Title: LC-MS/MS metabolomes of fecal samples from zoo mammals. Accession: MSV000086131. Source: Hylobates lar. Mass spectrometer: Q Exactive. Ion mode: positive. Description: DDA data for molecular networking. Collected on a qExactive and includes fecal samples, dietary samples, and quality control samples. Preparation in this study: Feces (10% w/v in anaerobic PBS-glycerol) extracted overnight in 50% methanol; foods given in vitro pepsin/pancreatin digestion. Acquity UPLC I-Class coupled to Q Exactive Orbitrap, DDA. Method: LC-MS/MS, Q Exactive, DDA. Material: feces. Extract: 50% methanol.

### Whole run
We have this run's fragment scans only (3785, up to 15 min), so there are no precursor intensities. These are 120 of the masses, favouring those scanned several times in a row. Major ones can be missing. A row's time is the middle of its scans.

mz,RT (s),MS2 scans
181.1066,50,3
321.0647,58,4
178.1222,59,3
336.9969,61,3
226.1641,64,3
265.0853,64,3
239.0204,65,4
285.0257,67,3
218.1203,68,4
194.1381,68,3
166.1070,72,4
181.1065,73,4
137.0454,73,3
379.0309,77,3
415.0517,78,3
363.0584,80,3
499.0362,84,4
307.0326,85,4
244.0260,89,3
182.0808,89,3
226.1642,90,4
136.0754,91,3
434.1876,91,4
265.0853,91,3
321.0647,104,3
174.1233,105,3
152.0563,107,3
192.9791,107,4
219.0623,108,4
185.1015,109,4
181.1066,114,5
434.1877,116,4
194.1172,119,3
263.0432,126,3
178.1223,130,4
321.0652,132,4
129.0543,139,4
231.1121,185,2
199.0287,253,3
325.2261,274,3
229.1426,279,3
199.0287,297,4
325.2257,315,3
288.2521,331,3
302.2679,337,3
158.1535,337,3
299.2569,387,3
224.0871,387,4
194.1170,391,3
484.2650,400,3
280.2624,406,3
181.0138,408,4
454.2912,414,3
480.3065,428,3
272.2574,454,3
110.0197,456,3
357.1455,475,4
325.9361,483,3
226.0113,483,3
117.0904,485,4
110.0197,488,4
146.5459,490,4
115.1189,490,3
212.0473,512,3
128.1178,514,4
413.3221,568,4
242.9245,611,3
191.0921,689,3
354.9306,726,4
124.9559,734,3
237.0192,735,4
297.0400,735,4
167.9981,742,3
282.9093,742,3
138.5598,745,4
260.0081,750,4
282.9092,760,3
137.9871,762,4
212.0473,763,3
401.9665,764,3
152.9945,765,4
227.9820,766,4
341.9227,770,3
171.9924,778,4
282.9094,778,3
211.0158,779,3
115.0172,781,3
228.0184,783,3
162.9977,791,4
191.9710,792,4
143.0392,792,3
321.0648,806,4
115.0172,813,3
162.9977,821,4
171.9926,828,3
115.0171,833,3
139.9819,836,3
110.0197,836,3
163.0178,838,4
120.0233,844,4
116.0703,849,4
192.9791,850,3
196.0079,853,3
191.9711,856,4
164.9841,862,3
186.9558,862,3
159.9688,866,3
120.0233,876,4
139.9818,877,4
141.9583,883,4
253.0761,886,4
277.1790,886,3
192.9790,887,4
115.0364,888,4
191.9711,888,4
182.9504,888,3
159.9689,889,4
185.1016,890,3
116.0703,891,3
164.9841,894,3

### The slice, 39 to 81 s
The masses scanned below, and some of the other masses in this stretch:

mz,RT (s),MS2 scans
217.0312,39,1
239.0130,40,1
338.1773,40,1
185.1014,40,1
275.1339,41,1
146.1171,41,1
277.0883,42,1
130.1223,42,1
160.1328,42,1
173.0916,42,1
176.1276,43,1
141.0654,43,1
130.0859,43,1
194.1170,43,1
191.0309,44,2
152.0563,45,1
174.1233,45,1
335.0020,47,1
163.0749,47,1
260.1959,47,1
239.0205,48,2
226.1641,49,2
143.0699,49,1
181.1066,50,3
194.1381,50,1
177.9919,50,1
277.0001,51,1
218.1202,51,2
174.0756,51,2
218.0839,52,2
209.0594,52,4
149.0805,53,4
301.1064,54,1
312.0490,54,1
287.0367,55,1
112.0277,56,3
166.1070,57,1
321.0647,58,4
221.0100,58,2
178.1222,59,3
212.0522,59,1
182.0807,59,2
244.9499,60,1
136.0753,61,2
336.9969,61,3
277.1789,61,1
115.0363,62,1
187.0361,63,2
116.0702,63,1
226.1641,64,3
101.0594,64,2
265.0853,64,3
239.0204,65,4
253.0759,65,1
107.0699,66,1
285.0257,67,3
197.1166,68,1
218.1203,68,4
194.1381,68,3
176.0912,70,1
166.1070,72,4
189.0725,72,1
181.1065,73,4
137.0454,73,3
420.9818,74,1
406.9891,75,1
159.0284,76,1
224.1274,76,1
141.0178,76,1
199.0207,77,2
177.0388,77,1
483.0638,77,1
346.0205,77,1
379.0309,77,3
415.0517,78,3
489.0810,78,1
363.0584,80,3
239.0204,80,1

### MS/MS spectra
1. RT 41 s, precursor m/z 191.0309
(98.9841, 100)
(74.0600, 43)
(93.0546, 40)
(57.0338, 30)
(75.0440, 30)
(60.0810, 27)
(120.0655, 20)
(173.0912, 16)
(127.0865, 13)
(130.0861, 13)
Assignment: Precursor loses H3PO4 to 93.0546. By mass alone: 93.0546 C3H9O3+, 74.0600 C3H8NO+, 57.0338 C3H5O+.

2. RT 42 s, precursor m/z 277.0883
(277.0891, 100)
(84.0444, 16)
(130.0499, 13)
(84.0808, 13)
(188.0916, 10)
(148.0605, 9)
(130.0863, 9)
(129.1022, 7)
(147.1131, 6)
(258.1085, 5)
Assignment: No annotation.

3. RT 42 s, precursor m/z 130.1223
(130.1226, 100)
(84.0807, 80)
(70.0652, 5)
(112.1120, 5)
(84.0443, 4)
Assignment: Ion formula C7H16NO+; adduct and structure open.
Peak assignments:
  130.1226 C7H16NO+ (precursor)
  112.1120 C7H14N+ (H2O lost)
  84.0807 C5H10N+ (C2H6O lost)
  70.0652 C4H8N+ (C3H8O lost)

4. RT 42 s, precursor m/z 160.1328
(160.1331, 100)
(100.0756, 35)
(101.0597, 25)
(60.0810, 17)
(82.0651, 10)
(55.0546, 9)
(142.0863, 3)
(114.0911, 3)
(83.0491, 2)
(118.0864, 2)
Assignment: Ion formula C8H18NO2+; adduct and structure open.
Peak assignments:
  160.1331 C8H18NO2+ (precursor)
  118.0864 C5H12NO2+ (C3H6 lost)
  114.0911 C6H12NO+ (C2H6O lost)
  101.0597 C5H9O2+ (C3H9N lost)
  100.0756 C5H10NO+ (C3H8O lost)
  83.0491 C5H7O+
  82.0651 C5H8N+
  60.0810 C3H10N+ (C5H8O2 lost)
  55.0546 C4H7+ (C4H11NO2 lost)

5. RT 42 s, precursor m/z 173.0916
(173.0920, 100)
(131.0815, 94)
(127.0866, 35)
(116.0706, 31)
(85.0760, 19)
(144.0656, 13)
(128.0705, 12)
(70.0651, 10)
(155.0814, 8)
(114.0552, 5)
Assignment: Ion formula C7H13N2O3+; adduct and structure open.
Peak assignments:
  173.0920 C7H13N2O3+ (precursor)
  155.0814 C7H11N2O2+ (H2O lost)
  144.0656 C6H10NO3+ (CH3N lost)
  131.0815 C5H11N2O2+ (C2H2O lost)
  128.0705 C6H10NO2+ (CH3NO lost)
  127.0866 C6H11N2O+ (CH2O2 lost)
  116.0706 C5H10NO2+ (C2H3NO lost)
  114.0552 C5H8NO2+ (C2H5NO lost)
  85.0760 C4H9N2+ (C3H4O3 lost)
  70.0651 C4H8N+ (C3H5NO3 lost)

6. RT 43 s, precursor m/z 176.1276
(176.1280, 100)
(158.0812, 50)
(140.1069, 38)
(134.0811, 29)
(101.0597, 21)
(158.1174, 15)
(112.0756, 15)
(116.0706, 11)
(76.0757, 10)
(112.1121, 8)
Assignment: Ion C8H18NO3+, likely [M+H]+ of C8H17NO3; structure open.
Candidates for C8H17NO3 [M+H]+, with the chance of each:
  5-(3-hydroxypropylamino)pentanoic acid, O=C(O)CCCCNCCCO, p=0.26
  something else, p=0.74
Peak assignments:
  176.1280 C8H18NO3+ (precursor)
  158.1174 C8H16NO2+ (H2O lost)
  140.1069 C8H14NO+ (2 H2O lost)
  134.0811 C5H12NO3+ (C3H6 lost)
  116.0706 C5H10NO2+ (C3H8O lost)
  112.1121 C7H14N+ (CH2O2 + H2O lost)
  112.0756 C6H10NO+
  101.0597 C5H9O2+ (C3H9NO lost)
  76.0757 C3H10NO+ (C5H8O2 lost)

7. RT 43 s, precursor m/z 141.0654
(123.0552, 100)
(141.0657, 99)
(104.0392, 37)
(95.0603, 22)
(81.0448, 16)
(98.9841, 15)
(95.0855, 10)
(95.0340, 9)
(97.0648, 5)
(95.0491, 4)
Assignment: Tentatively imidazole propionate, O=C(O)CCc1c[nH]cn1 (C6H8N2O2, [M+H]+).
Candidates for C6H8N2O2 [M+H]+, with the chance of each:
  imidazole propionate, O=C(O)CCc1c[nH]cn1, p=0.60
  2-(1,2-dihydropyrazin-2-yl)acetic acid, O=C(O)CC1C=NC=CN1, p=0.10
  2-(1,2-dihydropyrimidin-2-yl)acetic acid, O=C(O)CC1N=CC=CN1, p=0.05
  something else, p=0.25
Peak assignments:
  141.0657 C6H9N2O2+ (precursor)
  123.0552 C6H7N2O+ (H2O lost)
  95.0603 C5H7N2+ (CH2O2 lost)
  81.0448 C4H5N2+ (C2H4O2 lost)

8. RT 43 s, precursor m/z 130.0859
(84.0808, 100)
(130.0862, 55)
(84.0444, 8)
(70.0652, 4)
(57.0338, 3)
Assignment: Ion formula C6H12NO2+; adduct and structure open. Likely class: Carboxylic acids and derivatives.
Peak assignments:
  130.0862 C6H12NO2+ (precursor)
  84.0808 C5H10N+ (CH2O2 lost)
  84.0444 C4H6NO+ (C2H6O lost)

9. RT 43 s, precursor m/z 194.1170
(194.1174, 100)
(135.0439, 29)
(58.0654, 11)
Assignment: [M]+ of C11H16NO2; a weak lead is (4-carboxyphenyl)methyl-trimethylazanium, C[N+](C)(C)Cc1ccc(C(=O)O)cc1 or something close to it.
Candidates for C11H16NO2 [M]+, with the chance of each:
  (4-carboxyphenyl)methyl-trimethylazanium, C[N+](C)(C)Cc1ccc(C(=O)O)cc1, p=0.50
  (3-carboxyphenyl)methyl-trimethylazanium, C[N+](C)(C)Cc1cccc(C(=O)O)c1, p=0.06
  something else, p=0.44
Peak assignments:
  194.1174 C11H16NO2+ (precursor)
  135.0439 C8H7O2+ (C3H9N lost)
  58.0654 C3H8N+ (C8H8O2 lost)

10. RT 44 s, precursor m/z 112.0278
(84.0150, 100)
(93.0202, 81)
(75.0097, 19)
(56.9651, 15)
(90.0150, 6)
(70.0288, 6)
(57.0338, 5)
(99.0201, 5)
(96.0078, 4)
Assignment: By mass alone: 70.0288 C3H4NO+.

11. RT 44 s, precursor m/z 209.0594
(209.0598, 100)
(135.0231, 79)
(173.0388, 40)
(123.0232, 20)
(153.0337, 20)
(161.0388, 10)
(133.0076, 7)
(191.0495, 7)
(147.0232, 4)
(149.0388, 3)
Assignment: Reads as calcium adduct ion (CaC8H13N2O2+). A better scan would help confirm this.

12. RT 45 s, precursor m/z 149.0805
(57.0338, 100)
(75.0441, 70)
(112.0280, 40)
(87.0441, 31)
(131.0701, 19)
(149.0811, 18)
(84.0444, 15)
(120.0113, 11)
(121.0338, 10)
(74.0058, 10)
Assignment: Ion formula C6H13O4+; adduct and structure open.
Peak assignments:
  149.0811 C6H13O4+ (precursor)
  131.0701 C6H11O3+ (H2O lost)
  87.0441 C4H7O2+ (C2H6O2 lost)
  75.0441 C3H7O2+ (C3H6O2 lost)
  57.0338 C3H5O+ (C3H8O3 lost)

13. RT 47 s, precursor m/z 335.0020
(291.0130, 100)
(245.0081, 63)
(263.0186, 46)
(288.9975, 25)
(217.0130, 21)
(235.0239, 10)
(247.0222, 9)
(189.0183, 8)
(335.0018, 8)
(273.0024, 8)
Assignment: Best ion formula, uncertain: C14H7O10+.
Candidates for C14H6O10 [M+H]+, with the chance of each:
  O=c1c(O)c(O)c2c(O)oc3c(=O)c(O)c(O)c4c(O)oc1c2c43, p=0.07
  O=C(O)C(O)=Cc1c(O)oc2c(O)c(=O)cc3c(=O)oc(=O)c1c23, p=0.03
  something else, p=0.90
Peak assignments:
  335.0018 C14H7O10+ (precursor)
  291.0130 C13H7O8+ (CO2 lost)
  263.0186 C12H7O7+ (C2O3 lost)
  235.0239 C11H7O6+ (C3O4 lost)

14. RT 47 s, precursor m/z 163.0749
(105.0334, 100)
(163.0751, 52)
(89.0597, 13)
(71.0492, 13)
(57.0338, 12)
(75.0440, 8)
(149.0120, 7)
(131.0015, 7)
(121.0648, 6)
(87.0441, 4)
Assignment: Ion formula C10H11O2+; adduct and structure open.
Candidates for C10H10O2 [M+H]+, with the chance of each:
  Benzoylacetone, CC(=O)CC(=O)c1ccccc1, p=0.35
  Allyl benzoate, C=CCOC(=O)c1ccccc1, p=0.15
  something else, p=0.50
Peak assignments:
  163.0751 C10H11O2+ (precursor)
  121.0648 C8H9O+ (C2H2O lost)
  105.0334 C7H5O+ (C3H6O lost)
  87.0441 C4H7O2+ (C6H4 lost)
  75.0440 C3H7O2+ (C7H4 lost)
  71.0492 C4H7O+ (C6H4O lost)
  57.0338 C3H5O+ (C7H6O lost)

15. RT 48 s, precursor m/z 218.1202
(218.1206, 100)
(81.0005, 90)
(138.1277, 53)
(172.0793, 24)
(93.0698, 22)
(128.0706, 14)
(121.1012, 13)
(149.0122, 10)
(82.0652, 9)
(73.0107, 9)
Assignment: Ion C10H20NO2S+, likely [M+H]+ of C10H19NO2S; structure open.
Candidates for C10H19NO2S [M+H]+, with the chance of each:
  9-methylsulfonylnonanenitrile, CS(=O)(=O)CCCCCCCCC#N, p=0.46
  something else, p=0.54
Peak assignments:
  218.1206 C10H20NO2S+ (precursor)
  172.0793 C8H14NOS+ (C2H6O lost)
  138.1277 C9H16N+ (CH4O2S lost)
  128.0706 C6H10NO2+ (C4H10S lost)
  121.1012 C9H13+
  93.0698 C7H9+
  82.0652 C5H8N+ (C5H12O2S lost)
  81.0005 CH5O2S+ (C9H15N lost)
  73.0107 C3H5S+ (C7H15NO2 lost)

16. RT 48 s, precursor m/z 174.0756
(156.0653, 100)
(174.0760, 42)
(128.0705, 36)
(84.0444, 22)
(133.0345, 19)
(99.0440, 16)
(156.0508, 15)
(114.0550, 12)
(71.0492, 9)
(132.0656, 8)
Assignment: Ion formula C7H12NO4+; adduct and structure open.
Peak assignments:
  174.0760 C7H12NO4+ (precursor)
  156.0653 C7H10NO3+ (H2O lost)
  132.0656 C5H10NO3+ (C2H2O lost)
  128.0705 C6H10NO2+ (CH2O2 lost)
  114.0550 C5H8NO2+ (C2H4O2 lost)
  99.0440 C5H7O2+ (C2H5NO2 lost)
  84.0444 C4H6NO+ (C3H6O3 lost)
  71.0492 C4H7O+ (C3H5NO3 lost)

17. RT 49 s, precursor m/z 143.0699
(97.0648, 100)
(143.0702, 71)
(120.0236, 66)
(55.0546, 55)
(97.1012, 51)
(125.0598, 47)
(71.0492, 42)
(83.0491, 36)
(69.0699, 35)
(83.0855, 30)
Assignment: Ion formula C7H11O3+; adduct and structure open.
Peak assignments:
  143.0702 C7H11O3+ (precursor)
  125.0598 C7H9O2+ (H2O lost)
  97.0648 C6H9O+ (CH2O2 lost)
  83.0491 C5H7O+ (C2H4O2 lost)
  71.0492 C4H7O+ (C3H4O2 lost)
  69.0699 C5H9+ (C2H2O3 lost)
  55.0546 C4H7+ (C3H4O3 lost)

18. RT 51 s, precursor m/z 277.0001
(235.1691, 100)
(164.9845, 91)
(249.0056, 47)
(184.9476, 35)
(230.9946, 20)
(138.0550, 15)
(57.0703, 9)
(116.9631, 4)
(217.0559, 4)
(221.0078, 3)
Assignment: Precursor loses CO to 249.0056, CH2O2 to 230.9946. By mass alone: 57.0703 C4H9+.

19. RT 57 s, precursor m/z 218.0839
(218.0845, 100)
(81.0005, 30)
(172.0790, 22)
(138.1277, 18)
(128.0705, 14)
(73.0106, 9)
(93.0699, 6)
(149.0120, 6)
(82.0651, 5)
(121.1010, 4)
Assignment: Ion C9H16NO3S+, likely [M+H]+ of C9H15NO3S; structure open.
Peak assignments:
  218.0845 C9H16NO3S+ (precursor)
  172.0790 C8H14NOS+ (CH2O2 lost)
  138.1277 C9H16N+ (SO3 lost)
  128.0705 C6H10NO2+ (C3H6OS lost)
  121.1010 C9H13+ (H3NO3S lost)
  93.0699 C7H9+ (C2H7NO3S lost)
  82.0651 C5H8N+ (C4H8O3S lost)
  81.0005 CH5O2S+ (C8H11NO lost)
  73.0106 C3H5S+ (C6H11NO3 lost)

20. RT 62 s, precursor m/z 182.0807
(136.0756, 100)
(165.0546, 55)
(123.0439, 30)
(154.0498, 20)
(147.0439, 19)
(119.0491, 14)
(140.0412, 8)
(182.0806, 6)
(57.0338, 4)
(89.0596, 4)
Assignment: C9H11NO3, seen as [M+H]+. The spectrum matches Tyrosine, NC(Cc1ccc(O)cc1)C(=O)O (MSI level 2).
Peak assignments:
  182.0806 C9H12NO3+ (precursor)
  165.0546 C9H9O3+ (NH3 lost)
  147.0439 C9H7O2+ (H2O + NH3 lost)
  136.0756 C8H10NO+ (CH2O2 lost)
  123.0439 C7H7O2+ (C2H5NO lost)
  119.0491 C8H7O+ (CH5NO2 lost)

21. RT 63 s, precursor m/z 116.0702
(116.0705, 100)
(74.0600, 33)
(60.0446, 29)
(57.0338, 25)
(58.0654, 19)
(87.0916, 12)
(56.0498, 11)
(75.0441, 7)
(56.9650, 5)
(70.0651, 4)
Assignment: Ion formula C5H10NO2+; adduct and structure open.
Peak assignments:
  116.0705 C5H10NO2+ (precursor)
  75.0441 C3H7O2+ (C2H3N lost)
  74.0600 C3H8NO+ (C2H2O lost)
  70.0651 C4H8N+ (CH2O2 lost)
  60.0446 C2H6NO+ (C3H4O lost)
  58.0654 C3H8N+ (C2H2O2 lost)
  57.0338 C3H5O+ (C2H5NO lost)
  56.0498 C3H6N+ (C2H4O2 lost)

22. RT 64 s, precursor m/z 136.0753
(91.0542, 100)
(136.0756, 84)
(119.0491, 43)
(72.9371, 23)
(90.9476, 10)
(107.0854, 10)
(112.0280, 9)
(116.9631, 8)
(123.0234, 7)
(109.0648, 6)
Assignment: Ion formula C8H10NO+; adduct and structure open. Possibly formed in the source.
Peak assignments:
  136.0756 C8H10NO+ (precursor)
  119.0491 C8H7O+ (NH3 lost)
  109.0648 C7H9O+ (HCN lost)
  91.0542 C7H7+ (CH3NO lost)

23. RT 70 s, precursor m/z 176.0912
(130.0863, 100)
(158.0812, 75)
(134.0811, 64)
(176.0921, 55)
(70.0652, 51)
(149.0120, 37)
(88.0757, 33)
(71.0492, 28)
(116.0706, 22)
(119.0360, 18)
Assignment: Ion C7H14NO4+, likely [M+H]+ of C7H13NO4; structure open.
Candidates for C7H13NO4 [M+H]+, with the chance of each:
  2-acetamido-5-hydroxypentanoic acid, CC(=O)NC(CCCO)C(=O)O (in silico), p=0.14
  something else, p=0.86
Peak assignments:
  176.0921 C7H14NO4+ (precursor)
  158.0812 C7H12NO3+ (H2O lost)
  134.0811 C5H12NO3+ (C2H2O lost)
  130.0863 C6H12NO2+ (CH2O2 lost)
  116.0706 C5H10NO2+ (C2H4O2 lost)
  88.0757 C4H10NO+ (C3H4O3 lost)
  71.0492 C4H7O+ (C3H7NO3 lost)
  70.0652 C4H8N+ (C3H6O4 lost)

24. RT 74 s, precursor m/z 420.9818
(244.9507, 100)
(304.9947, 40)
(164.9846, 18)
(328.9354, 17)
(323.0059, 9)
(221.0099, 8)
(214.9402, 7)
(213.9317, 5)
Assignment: Likely inorganic or metal-containing ion.

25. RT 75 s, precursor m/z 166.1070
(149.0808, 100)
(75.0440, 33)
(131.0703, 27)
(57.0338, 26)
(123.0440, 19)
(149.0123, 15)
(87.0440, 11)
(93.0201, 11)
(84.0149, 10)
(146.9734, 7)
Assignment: Ion C6H16NO4+, likely [M+NH4]+ of C6H12O4; structure open.
Candidates for C6H12O4 [M+NH4]+, with the chance of each:
  Glycerol 1-propanoate, CCC(=O)OCC(O)CO, p=0.12
  3-(oxiran-2-ylmethoxy)propane-1,2-diol, OCC(O)COCC1CO1, p=0.11
  2-(2-hydroxyethyl)-1,3-dioxan-5-ol, OCCC1OCC(O)CO1, p=0.07
  [5-(hydroxymethyl)-1,4-dioxan-2-yl]methanol, OCC1COC(CO)CO1, p=0.05
  something else, p=0.65
Peak assignments:
  149.0808 C6H13O4+ (NH3 lost)
  131.0703 C6H11O3+ (H2O + NH3 lost)
  87.0440 C4H7O2+
  75.0440 C3H7O2+ (C3H9NO2 lost)
  57.0338 C3H5O+

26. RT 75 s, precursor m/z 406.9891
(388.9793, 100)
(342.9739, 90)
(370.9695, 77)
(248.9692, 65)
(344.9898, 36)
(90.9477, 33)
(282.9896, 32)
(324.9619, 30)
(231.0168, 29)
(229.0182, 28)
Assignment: Likely inorganic or metal-containing ion.

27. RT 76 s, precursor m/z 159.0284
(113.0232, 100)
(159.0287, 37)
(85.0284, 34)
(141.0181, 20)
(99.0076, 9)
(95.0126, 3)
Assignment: Ion formula C6H7O5+; adduct and structure open.
Peak assignments:
  159.0287 C6H7O5+ (precursor)
  141.0181 C6H5O4+ (H2O lost)
  113.0232 C5H5O3+ (CH2O2 lost)
  99.0076 C4H3O3+ (C2H4O2 lost)
  85.0284 C4H5O2+ (C2H2O3 lost)

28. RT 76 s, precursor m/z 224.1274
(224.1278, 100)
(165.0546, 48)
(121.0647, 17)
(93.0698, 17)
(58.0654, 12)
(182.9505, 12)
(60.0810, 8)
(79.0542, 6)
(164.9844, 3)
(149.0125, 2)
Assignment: Ion formula C12H18NO3+; adduct and structure open.
Candidates for C12H18NO3 [M]+, with the chance of each:
  tyrosine betaine, C[N+](C)(C)C(Cc1ccc(O)cc1)C(=O)O, p=0.10
  C[N+](C)(C)CC(OC(=O)O)c1ccccc1 (in silico), p=0.05
  something else, p=0.85
Peak assignments:
  224.1278 C12H18NO3+ (precursor)
  165.0546 C9H9O3+ (C3H9N lost)
  121.0647 C8H9O+ (C4H9NO2 lost)
  93.0698 C7H9+ (C5H9NO3 lost)
  79.0542 C6H7+ (C6H11NO3 lost)
  60.0810 C3H10N+ (C9H8O3 lost)
  58.0654 C3H8N+ (C9H10O3 lost)

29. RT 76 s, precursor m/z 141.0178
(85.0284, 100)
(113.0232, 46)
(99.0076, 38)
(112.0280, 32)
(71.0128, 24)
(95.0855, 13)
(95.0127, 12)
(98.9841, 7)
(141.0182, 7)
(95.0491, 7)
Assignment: Ion formula C6H5O4+; adduct and structure open.
Peak assignments:
  141.0182 C6H5O4+ (precursor)
  113.0232 C5H5O3+ (CO lost)
  99.0076 C4H3O3+ (C2H2O lost)
  95.0127 C5H3O2+ (CH2O2 lost)
  85.0284 C4H5O2+ (C2O2 lost)
  71.0128 C3H3O2+ (C3H2O2 lost)

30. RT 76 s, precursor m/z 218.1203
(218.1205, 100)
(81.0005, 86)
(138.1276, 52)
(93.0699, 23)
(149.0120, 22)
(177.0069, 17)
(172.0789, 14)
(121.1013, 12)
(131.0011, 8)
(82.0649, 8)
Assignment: Ion C10H20NO2S+, likely [M+H]+ of C10H19NO2S; structure open.
Candidates for C10H19NO2S [M+H]+, with the chance of each:
  9-methylsulfonylnonanenitrile, CS(=O)(=O)CCCCCCCCC#N, p=0.46
  something else, p=0.54
Peak assignments:
  218.1205 C10H20NO2S+ (precursor)
  172.0789 C8H14NOS+ (C2H6O lost)
  138.1276 C9H16N+ (CH4O2S lost)
  121.1013 C9H13+
  93.0699 C7H9+
  82.0649 C5H8N+ (C5H12O2S lost)
  81.0005 CH5O2S+ (C9H15N lost)

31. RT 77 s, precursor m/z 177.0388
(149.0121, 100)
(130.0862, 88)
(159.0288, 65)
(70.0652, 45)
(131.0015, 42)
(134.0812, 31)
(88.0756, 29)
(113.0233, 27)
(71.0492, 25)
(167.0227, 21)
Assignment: Precursor loses H2O to 159.0288, CH2O2 + H2O to 113.0233. By mass alone: 159.0288 C6H7O5+, 113.0233 C5H5O3+, 71.0492 C4H7O+.

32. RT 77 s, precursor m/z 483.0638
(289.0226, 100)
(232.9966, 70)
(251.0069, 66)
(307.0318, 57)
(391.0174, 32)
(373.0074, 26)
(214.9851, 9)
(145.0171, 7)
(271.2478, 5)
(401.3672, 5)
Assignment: Ranked ion formulas (unconfirmed): C21H20N2NaO6S2+, score 0.10.

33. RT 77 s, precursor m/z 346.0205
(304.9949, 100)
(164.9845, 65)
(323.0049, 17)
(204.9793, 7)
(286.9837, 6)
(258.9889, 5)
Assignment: Ranked ion formulas (unconfirmed): C10H15NNaO7P2+, score 0.54. If right, neutral C10H15NO7P2, [M+Na]+. Assuming C10H15NNaO7P2+: assigned ions: 304.9949 C8H12NaO7P2+, 286.9837 C8H10NaO6P2+, 258.9889 C7H10NaO5P2+, 204.9793 C4H8NaO4P2+, 164.9845 C2H8NaO3P2+.

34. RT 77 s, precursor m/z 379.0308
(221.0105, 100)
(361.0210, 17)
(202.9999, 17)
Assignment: Precursor loses H2O to 361.0210, C6H8O6 to 202.9999. Ranked ion formulas (unconfirmed): C16H12ClN2O7+, score 0.21.

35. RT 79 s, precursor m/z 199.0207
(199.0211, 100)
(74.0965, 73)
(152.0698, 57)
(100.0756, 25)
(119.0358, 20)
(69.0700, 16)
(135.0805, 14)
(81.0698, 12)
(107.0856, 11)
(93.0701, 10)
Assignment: Ion C6H8NaO6+, likely [M+Na]+ of C6H8O6; structure open. Much of the strong signal is not assigned to this ion.

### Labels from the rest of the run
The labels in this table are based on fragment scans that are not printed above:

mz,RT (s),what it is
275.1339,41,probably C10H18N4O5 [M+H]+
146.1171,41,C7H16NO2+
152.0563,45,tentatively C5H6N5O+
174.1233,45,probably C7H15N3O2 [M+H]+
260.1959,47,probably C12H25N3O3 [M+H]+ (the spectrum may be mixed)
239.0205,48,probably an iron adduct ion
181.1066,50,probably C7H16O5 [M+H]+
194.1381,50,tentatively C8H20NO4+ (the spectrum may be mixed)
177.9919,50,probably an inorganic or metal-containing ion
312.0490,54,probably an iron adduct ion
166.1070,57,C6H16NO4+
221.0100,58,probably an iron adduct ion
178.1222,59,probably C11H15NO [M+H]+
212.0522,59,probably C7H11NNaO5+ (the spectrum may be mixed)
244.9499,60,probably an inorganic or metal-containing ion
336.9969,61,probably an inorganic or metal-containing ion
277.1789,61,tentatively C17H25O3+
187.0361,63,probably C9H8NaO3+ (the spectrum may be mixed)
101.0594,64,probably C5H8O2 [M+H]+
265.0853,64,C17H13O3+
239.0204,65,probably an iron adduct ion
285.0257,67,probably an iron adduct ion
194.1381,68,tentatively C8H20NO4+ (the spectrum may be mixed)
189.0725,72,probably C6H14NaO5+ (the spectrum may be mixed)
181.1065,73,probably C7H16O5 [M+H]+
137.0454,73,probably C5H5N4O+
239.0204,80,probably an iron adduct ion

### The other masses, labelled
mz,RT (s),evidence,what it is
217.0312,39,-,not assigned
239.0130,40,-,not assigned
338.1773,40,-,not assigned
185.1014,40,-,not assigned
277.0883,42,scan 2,not assigned
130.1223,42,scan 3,C7H16NO+
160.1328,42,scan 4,C8H18NO2+
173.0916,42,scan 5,C7H13N2O3+
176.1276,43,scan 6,probably C8H17NO3 [M+H]+
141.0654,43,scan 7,"tentatively imidazole propionate, C6H8N2O2 [M+H]+"
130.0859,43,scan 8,C6H12NO2+
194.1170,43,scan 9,"tentatively (4-carboxyphenyl)methyl-trimethylazanium or an isomer, C11H16NO2 [M]+, usually a lab contaminant"
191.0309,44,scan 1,not assigned
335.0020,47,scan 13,tentatively C14H7O10+
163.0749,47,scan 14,C10H11O2+
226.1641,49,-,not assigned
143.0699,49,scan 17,C7H11O3+
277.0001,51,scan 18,not assigned
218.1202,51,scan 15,probably C10H19NO2S [M+H]+
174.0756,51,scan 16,C7H12NO4+
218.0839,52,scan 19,probably C9H15NO3S [M+H]+
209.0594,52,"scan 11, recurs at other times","probably a calcium adduct ion (perhaps background, or a peak's tail)"
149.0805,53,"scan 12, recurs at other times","C6H13O4+ (perhaps background, or a peak's tail)"
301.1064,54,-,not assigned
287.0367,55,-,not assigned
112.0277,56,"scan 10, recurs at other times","not assigned (perhaps background, or a peak's tail)"
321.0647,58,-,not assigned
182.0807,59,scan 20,"putatively Tyrosine, C9H11NO3 [M+H]+"
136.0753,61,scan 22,C8H10NO+
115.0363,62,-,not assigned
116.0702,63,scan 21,C5H10NO2+
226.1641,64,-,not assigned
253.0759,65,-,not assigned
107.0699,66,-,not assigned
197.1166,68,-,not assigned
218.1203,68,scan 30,probably C10H19NO2S [M+H]+
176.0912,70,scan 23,probably C7H13NO4 [M+H]+
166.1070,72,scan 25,probably C6H12O4 [M+NH4]+
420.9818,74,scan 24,probably an inorganic or metal-containing ion
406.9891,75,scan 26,probably an inorganic or metal-containing ion
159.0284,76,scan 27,C6H7O5+
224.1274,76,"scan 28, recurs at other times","C12H18NO3+ (perhaps background, or a peak's tail)"
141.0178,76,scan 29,C6H5O4+
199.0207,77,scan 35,probably C6H8O6 [M+Na]+ (the spectrum may be mixed)
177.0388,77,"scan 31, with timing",probably [M+H]+ of the molecule that gives 199.0207 (C6H8O6)
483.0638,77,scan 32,not assigned
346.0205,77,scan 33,not assigned
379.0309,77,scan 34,not assigned
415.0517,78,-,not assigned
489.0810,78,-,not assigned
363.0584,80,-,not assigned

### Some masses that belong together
- At 77 s, 2 masses probably come from one molecule, C6H8O6: 199.0207 [M+Na]+ and 177.0388 [M+H]+.